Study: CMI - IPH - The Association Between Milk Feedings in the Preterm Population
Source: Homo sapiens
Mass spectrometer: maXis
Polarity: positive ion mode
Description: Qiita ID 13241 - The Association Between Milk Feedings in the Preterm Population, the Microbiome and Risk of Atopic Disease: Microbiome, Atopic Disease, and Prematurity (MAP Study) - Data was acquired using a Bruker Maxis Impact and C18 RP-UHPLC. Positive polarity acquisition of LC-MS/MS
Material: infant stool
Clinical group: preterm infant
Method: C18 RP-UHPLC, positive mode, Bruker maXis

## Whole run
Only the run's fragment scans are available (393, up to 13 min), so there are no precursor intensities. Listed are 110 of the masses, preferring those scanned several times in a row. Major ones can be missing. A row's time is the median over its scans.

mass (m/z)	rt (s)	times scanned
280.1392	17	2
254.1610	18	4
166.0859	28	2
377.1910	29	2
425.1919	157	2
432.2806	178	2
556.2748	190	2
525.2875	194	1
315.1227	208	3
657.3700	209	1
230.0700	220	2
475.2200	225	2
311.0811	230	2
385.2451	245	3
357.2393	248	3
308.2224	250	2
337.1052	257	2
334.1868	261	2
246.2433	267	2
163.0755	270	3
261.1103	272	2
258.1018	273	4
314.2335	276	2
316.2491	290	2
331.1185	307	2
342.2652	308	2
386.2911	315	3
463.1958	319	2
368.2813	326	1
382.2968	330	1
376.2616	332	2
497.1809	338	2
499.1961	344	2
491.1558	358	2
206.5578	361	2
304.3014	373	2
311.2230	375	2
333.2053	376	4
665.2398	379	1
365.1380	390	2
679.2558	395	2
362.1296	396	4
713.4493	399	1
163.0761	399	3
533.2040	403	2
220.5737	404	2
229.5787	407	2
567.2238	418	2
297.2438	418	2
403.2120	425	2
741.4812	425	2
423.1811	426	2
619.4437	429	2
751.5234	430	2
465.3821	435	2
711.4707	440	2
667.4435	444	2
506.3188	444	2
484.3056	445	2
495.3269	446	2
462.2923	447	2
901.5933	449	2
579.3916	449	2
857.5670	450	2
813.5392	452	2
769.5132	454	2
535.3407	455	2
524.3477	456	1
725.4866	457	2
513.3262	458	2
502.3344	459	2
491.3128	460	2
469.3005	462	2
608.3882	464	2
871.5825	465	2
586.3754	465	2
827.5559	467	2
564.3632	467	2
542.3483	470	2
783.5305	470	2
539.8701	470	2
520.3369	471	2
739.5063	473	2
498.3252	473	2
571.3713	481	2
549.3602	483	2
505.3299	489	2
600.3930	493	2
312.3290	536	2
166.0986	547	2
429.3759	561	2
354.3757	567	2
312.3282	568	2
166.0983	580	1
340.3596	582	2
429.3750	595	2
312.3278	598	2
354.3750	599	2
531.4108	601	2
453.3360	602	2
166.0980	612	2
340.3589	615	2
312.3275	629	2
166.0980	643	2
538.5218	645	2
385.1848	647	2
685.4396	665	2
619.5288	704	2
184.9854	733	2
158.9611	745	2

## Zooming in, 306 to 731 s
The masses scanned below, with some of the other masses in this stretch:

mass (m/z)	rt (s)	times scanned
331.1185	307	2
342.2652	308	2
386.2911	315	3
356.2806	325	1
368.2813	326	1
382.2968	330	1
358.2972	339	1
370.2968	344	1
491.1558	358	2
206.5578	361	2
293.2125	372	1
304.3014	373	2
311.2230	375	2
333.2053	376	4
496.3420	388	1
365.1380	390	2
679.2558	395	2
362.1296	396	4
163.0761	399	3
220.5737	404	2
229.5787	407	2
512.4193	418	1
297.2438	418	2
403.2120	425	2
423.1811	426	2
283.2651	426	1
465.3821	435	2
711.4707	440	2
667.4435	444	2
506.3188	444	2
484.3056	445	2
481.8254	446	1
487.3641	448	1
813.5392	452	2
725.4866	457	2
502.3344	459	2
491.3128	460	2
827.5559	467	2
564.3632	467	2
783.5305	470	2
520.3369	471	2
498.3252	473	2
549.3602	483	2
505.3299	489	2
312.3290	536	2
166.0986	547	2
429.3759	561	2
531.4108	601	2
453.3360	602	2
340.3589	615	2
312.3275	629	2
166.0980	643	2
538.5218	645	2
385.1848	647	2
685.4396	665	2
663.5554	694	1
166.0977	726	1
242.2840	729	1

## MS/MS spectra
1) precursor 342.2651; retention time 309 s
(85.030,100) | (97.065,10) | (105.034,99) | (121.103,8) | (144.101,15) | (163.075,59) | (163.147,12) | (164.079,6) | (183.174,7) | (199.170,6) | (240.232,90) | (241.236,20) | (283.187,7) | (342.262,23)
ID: CAR 12:1, C19H35NO4, [M+H]+; acylcarnitine by its class-specific fragments. The chain is known only by its carbons and double bonds.
Peak formulas, by exact mass:
m/z 85.030 C4H5O2+
m/z 97.065 C6H9O+
m/z 105.034 C7H5O+
m/z 121.103 C9H13+
m/z 144.101 C7H14NO2+
m/z 163.075 C10H11O2+
m/z 163.147 C12H19+
m/z 183.174 C12H23O+
m/z 199.170 C12H23O2+
m/z 240.232 C15H30NO+
m/z 342.262 precursor

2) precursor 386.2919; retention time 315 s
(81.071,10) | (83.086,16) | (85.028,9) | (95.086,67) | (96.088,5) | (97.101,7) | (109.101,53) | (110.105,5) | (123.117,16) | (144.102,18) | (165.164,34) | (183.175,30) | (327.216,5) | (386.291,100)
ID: Ion C21H40NO5+, likely [M+H]+ of C21H39NO5; structure open. Confidence 0.85.
Peak formulas, by exact mass:
m/z 81.071 C6H9+
m/z 83.086 C6H11+
m/z 85.028 C4H5O2+
m/z 95.086 C7H11+
m/z 97.101 C7H13+
m/z 109.101 C8H13+
m/z 123.117 C9H15+
m/z 144.102 C7H14NO2+
m/z 165.164 C12H21+
m/z 183.175 C12H23O+
m/z 327.216 C18H31O5+
m/z 386.291 precursor

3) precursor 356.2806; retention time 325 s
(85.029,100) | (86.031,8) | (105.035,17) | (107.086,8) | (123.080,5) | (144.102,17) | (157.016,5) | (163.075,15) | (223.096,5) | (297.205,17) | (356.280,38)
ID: Fragments are those of a acylcarnitine. Mass fits CAR 13:1, C20H37NO4, as [M+H]+.
Peak formulas, by exact mass:
m/z 85.029 C4H5O2+
m/z 105.035 C7H5O+
m/z 107.086 C8H11+
m/z 123.080 C8H11O+
m/z 144.102 C7H14NO2+
m/z 163.075 C10H11O2+
m/z 297.205 C17H29O4+
m/z 356.280 precursor

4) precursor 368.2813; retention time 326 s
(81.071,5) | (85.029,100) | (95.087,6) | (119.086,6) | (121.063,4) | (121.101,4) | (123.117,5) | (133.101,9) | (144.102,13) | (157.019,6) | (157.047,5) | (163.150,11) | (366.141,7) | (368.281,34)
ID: Composition C21H38NO4+; not identified further. Confidence 1.00. Class: Fatty Acyls.
Peak formulas, by exact mass:
m/z 81.071 C6H9+
m/z 85.029 C4H5O2+
m/z 95.087 C7H11+
m/z 119.086 C9H11+
m/z 121.101 C9H13+
m/z 123.117 C9H15+
m/z 133.101 C10H13+
m/z 144.102 C7H14NO2+
m/z 163.150 C12H19+
m/z 368.281 precursor

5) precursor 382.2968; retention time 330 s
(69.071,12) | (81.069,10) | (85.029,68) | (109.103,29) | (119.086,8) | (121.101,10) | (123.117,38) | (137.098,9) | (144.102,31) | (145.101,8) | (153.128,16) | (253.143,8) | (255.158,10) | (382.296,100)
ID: Composition C22H40NO4+; not identified further. Confidence 1.00.
Peak formulas, by exact mass:
m/z 69.071 C5H9+
m/z 81.069 C6H9+
m/z 85.029 C4H5O2+
m/z 109.103 C8H13+
m/z 119.086 C9H11+
m/z 121.101 C9H13+
m/z 123.117 C9H15+
m/z 137.098 C9H13O+
m/z 144.102 C7H14NO2+
m/z 145.101 C11H13+
m/z 153.128 C10H17O+
m/z 253.143 C14H21O4+
m/z 255.158 C14H23O4+
m/z 382.296 precursor

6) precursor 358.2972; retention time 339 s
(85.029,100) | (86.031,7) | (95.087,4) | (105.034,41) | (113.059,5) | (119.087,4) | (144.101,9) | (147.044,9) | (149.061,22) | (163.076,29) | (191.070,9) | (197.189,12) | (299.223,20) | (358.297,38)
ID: acylcarnitine; CAR 13:0; C20H39NO4; [M+H]+. The spectrum gives chain length, not branching or attachment site.
Peak formulas, by exact mass:
m/z 85.029 C4H5O2+
m/z 95.087 C7H11+
m/z 105.034 C7H5O+
m/z 113.059 C6H9O2+
m/z 144.101 C7H14NO2+
m/z 149.061 C9H9O2+
m/z 163.076 C10H11O2+
m/z 197.189 C13H25O+
m/z 299.223 C17H31O4+
m/z 358.297 precursor

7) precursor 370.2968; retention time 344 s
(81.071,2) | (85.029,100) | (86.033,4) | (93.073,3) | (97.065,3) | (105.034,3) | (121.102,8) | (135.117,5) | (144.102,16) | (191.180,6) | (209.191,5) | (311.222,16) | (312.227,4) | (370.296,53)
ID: Fragments are those of a acylcarnitine. Mass fits CAR 14:1, C21H39NO4, as [M+H]+. The chain is known only by its carbons and double bonds.
Peak formulas, by exact mass:
m/z 85.029 C4H5O2+
m/z 121.102 C9H13+
m/z 135.117 C10H15+
m/z 144.102 C7H14NO2+
m/z 191.180 C14H23+
m/z 209.191 C14H25O+
m/z 311.222 C18H31O4+
m/z 370.296 precursor

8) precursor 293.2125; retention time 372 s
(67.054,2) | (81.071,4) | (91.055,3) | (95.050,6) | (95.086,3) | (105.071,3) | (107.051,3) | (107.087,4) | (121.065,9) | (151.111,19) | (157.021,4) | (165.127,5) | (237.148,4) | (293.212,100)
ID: Composition C18H29O3+; not identified further. Confidence 1.00.
Peak formulas, by exact mass:
m/z 67.054 C5H7+
m/z 81.071 C6H9+
m/z 91.055 C7H7+
m/z 95.050 C6H7O+
m/z 95.086 C7H11+
m/z 105.071 C8H9+
m/z 107.051 C7H7O+
m/z 107.087 C8H11+
m/z 121.065 C8H9O+
m/z 151.111 C10H15O+
m/z 165.127 C11H17O+
m/z 237.148 C14H21O3+
m/z 293.212 precursor

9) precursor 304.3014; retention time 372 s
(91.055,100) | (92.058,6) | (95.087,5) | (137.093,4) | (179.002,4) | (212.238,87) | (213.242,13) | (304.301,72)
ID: Benzododecinium, CCCCCCCCCCCC[N+](C)(C)Cc1ccccc1 or a close isomer (C21H38N, [M]+). Confidence 0.97. Class: Benzene and substituted derivatives.
Peak formulas, by exact mass:
m/z 91.055 C7H7+
m/z 95.087 C7H11+
m/z 212.238 C14H30N+
m/z 304.301 precursor

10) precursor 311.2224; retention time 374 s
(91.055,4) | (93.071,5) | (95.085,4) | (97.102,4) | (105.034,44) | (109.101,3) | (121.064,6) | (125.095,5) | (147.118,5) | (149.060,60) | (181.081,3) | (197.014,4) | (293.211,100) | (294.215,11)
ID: Composition C18H31O4+; not identified further. Confidence 0.90.
Peak formulas, by exact mass:
m/z 93.071 C7H9+
m/z 95.085 C7H11+
m/z 105.034 C7H5O+
m/z 121.064 C8H9O+
m/z 125.095 C8H13O+
m/z 147.118 C11H15+
m/z 149.060 C9H9O2+
m/z 293.211 C18H29O3+

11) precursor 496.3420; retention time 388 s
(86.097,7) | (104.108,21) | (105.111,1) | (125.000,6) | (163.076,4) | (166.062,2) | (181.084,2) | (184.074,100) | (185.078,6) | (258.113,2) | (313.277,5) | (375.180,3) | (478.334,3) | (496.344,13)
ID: [M+H]+ of LPC 16:0, C24H50NO7P (rule-based lipid annotation).
Peak formulas, by exact mass:
m/z 86.097 C5H12N+
m/z 104.108 C5H14NO+
m/z 125.000 C2H6O4P+
m/z 163.076 C10H11O2+
m/z 496.344 precursor

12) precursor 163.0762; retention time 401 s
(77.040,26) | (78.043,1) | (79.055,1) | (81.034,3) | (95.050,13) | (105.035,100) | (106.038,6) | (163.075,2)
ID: Composition C10H11O2+; not identified further. Confidence 1.00.
Peak formulas, by exact mass:
m/z 77.040 C6H5+
m/z 95.050 C6H7O+
m/z 105.035 C7H5O+
m/z 163.075 precursor
Candidates, with the chance of each:
Allyl benzoate, C=CCOC(=O)c1ccccc1 as [M+H]+ (0.26)
Benzoylacetone, CC(=O)CC(=O)c1ccccc1 as [M+H]+ (0.11)
3-hydroxypropyl benzoate, O=C(OCCCO)c1ccccc1 as [M+H-H2O]+ (0.06)
something else (0.57)

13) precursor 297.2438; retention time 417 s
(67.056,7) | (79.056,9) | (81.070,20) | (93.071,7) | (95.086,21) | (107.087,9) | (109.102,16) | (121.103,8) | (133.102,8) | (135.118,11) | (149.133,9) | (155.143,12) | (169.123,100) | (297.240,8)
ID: Composition C18H33O3+; not identified further. Confidence 1.00.
Peak formulas, by exact mass:
m/z 79.056 C6H7+
m/z 81.070 C6H9+
m/z 93.071 C7H9+
m/z 95.086 C7H11+
m/z 107.087 C8H11+
m/z 109.102 C8H13+
m/z 121.103 C9H13+
m/z 133.102 C10H13+
m/z 135.118 C10H15+
m/z 149.133 C11H17+
m/z 155.143 C10H19O+
m/z 169.123 C10H17O2+
m/z 297.240 precursor

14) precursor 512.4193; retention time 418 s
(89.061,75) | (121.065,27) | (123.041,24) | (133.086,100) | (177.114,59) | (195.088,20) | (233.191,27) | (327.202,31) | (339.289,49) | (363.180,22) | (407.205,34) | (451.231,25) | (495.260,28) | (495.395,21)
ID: Tentative composition C26H58NO8+. Confidence 0.56.
Peak formulas, by exact mass:
m/z 89.061 C4H9O2+
m/z 121.065 C8H9O+
m/z 133.086 C6H13O3+
m/z 177.114 C8H17O4+
m/z 195.088 C7H15O6+
m/z 233.191 C16H25O+
m/z 327.202 C14H31O8+
m/z 495.395 C26H55O8+
Candidates for C26H54O8 [M+NH4]+, with the chance of each:
Dodecylheptaglycol, CCCCCCCCCCCCOCCOCCOCCOCCOCCOCCOCCO (0.39)
something else (0.61)

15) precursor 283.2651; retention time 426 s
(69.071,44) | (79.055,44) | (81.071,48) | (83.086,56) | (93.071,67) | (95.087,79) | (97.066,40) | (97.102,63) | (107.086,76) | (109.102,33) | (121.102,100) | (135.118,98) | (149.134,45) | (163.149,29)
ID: Ion C18H35O2+, likely [M+H]+ of C18H34O2; structure open. Confidence 0.85. Class: Fatty Acyls.
Peak formulas, by exact mass:
m/z 69.071 C5H9+
m/z 79.055 C6H7+
m/z 81.071 C6H9+
m/z 83.086 C6H11+
m/z 93.071 C7H9+
m/z 95.087 C7H11+
m/z 97.066 C6H9O+
m/z 97.102 C7H13+
m/z 107.086 C8H11+
m/z 109.102 C8H13+
m/z 121.102 C9H13+
m/z 135.118 C10H15+
m/z 149.134 C11H17+

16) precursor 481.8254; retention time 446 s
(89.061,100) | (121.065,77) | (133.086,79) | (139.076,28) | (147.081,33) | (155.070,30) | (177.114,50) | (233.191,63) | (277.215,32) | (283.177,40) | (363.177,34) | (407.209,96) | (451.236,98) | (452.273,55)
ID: Small ions: 89.061 C4H9O2+. Often a marker: 89.061 (polyethylene glycol unit); isomers are possible.

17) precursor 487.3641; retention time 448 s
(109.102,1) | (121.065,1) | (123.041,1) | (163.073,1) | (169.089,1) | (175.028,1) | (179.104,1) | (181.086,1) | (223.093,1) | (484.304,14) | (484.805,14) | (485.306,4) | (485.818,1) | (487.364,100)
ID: Composition C25H52NaO7+; not identified further. This ion alone may not settle the call.

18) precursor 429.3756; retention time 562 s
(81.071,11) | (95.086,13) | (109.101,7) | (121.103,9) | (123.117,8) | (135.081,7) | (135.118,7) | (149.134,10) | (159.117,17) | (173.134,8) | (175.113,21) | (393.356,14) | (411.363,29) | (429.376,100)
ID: Ion C29H49O2+, likely [M+H]+ of C29H48O2; structure open. Confidence 0.84. Class: Steroids and steroid derivatives.
Peak formulas, by exact mass:
m/z 81.071 C6H9+
m/z 95.086 C7H11+
m/z 109.101 C8H13+
m/z 121.103 C9H13+
m/z 123.117 C9H15+
m/z 135.081 C9H11O+
m/z 135.118 C10H15+
m/z 149.134 C11H17+
m/z 159.117 C12H15+
m/z 173.134 C13H17+
m/z 175.113 C12H15O+
m/z 393.356 C29H45+
m/z 411.363 C29H47O+
m/z 429.376 precursor
Candidates for C29H48O2 [M+H]+, with the chance of each:
CCC(CCC(C)C1CCC2C3C(=O)C=C4CC(O)CCC4(C)C3CCC12C)C(C)C (0.23)
6alpha-hydroxystigmast-4-en-3-one, CCC(CCC(C)C1CCC2C3CC(O)C4=CC(=O)CCC4(C)C3CCC12C)C(C)C (0.10)
CCC(CCC(C)C1CCC2C3C(C=O)=C4CC(O)CCC4(C)C3CCC12C)C(C)C (0.05)
something else (0.62)

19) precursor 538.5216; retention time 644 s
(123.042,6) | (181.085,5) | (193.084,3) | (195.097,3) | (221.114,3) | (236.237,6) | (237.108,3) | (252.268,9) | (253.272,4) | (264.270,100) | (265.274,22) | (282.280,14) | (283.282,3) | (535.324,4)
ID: [M+H]+ of Cer 18:1;O2/16:0, C34H67NO3 (rule-based lipid annotation). Double-bond positions are not determined.
Peak formulas, by exact mass:
m/z 236.237 C16H30N+
m/z 252.268 C17H34N+
m/z 264.270 C18H34N+
m/z 282.280 C18H36NO+

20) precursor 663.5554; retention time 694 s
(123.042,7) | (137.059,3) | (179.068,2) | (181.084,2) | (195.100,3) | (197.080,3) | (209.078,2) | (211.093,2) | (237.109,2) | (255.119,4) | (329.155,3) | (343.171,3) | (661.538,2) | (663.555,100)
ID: Formula candidates: C39H76NaO6+, score 0.10.

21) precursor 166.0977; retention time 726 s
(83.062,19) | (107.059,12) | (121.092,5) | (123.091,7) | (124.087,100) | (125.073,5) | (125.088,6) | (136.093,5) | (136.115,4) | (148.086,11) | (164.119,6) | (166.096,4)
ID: Ion C8H12N3O+, likely [M+H]+ of C8H11N3O; structure open. Confidence 0.98.
Peak formulas, by exact mass:
m/z 83.062 C4H7N2+
m/z 123.091 C7H11N2+
m/z 124.087 C6H10N3+
m/z 125.073 C6H9N2O+
m/z 148.086 C8H10N3+

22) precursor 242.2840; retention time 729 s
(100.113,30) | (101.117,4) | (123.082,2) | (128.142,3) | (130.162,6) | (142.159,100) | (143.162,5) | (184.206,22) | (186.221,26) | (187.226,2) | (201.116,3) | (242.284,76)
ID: Tetrabutylammonium, CCCC[N+](CCCC)(CCCC)CCCC; C16H36N, [M]+. No standard was run. Confidence 0.97. Class: Organonitrogen compounds.
Peak formulas, by exact mass:
m/z 100.113 C6H14N+
m/z 142.159 C9H20N+
m/z 184.206 C12H26N+
m/z 186.221 C12H28N+
m/z 242.284 precursor
Candidates for C16H36N [M]+, with the chance of each:
Tetrabutylammonium, CCCC[N+](CCCC)(CCCC)CCCC (0.97)
something else (0.03)

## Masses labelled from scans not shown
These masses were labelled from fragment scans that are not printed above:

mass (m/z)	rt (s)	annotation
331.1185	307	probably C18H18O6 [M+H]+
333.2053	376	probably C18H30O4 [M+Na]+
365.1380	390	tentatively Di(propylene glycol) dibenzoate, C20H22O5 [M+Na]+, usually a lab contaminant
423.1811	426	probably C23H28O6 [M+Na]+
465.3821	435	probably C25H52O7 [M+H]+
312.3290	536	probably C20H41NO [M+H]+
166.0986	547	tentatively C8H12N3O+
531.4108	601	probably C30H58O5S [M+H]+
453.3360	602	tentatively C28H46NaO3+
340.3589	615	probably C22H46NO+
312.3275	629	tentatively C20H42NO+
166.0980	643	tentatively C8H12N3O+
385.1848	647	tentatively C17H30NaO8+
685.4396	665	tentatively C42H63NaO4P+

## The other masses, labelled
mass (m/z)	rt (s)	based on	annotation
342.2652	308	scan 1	CAR 12:1, C19H35NO4 [M+H]+
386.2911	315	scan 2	probably C21H39NO5 [M+H]+
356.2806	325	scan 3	CAR 13:1, C20H37NO4 [M+H]+
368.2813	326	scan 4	C21H38NO4+
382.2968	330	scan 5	C22H40NO4+
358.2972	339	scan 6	CAR 13:0, C20H39NO4 [M+H]+
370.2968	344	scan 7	CAR 14:1, C21H39NO4 [M+H]+
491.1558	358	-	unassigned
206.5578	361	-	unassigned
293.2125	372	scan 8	C18H29O3+
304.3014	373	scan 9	Benzododecinium or an isomer, C21H38N [M]+, usually a lab contaminant
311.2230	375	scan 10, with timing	probably [M+H]+ of the molecule that gives 333.2053 (C18H30O4)
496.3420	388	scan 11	LPC 16:0, C24H50NO7P [M+H]+
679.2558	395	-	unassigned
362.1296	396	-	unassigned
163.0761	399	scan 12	C10H11O2+
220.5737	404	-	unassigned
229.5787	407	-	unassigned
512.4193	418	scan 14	tentatively C26H58NO8+
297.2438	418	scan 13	C18H33O3+
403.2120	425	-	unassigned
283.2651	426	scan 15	probably C18H34O2 [M+H]+
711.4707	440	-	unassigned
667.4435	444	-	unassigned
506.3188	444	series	likely a PEG-type polymer or detergent, one of a series with steps of C2H4O
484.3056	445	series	likely a PEG-type polymer or detergent, one of a series with steps of C2H4O
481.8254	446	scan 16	unassigned
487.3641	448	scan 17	probably C25H52NaO7+
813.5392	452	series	likely a PEG-type polymer or detergent, one of a series with steps of C2H4O
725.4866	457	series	likely a PEG-type polymer or detergent, one of a series with steps of C2H4O
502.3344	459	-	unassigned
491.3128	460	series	likely a PEG-type polymer or detergent, one of a series with steps of C2H4O
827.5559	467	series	likely a PEG-type polymer or detergent, one of a series with steps of C2H4O
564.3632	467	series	likely a PEG-type polymer or detergent, one of a series with steps of C2H4O
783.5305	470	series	likely a PEG-type polymer or detergent, one of a series with steps of C2H4O
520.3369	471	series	likely a PEG-type polymer or detergent, one of a series with steps of C2H4O
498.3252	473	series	likely a PEG-type polymer or detergent, one of a series with steps of C2H4O
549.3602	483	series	likely a PEG-type polymer or detergent, one of a series with steps of C2H4O
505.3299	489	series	likely a PEG-type polymer or detergent, one of a series with steps of C2H4O
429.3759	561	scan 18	probably C29H48O2 [M+H]+
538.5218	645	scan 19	Cer 18:1;O2/16:0, C34H67NO3 [M+H]+
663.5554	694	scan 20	unassigned
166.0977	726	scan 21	probably C8H11N3O [M+H]+
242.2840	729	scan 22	Tetrabutylammonium, C16H36N [M]+, usually a lab contaminant

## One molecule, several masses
- At 376 s, 2 masses probably come from one molecule, C18H30O4: 333.2053 [M+Na]+ and 311.2230 [M+H]+.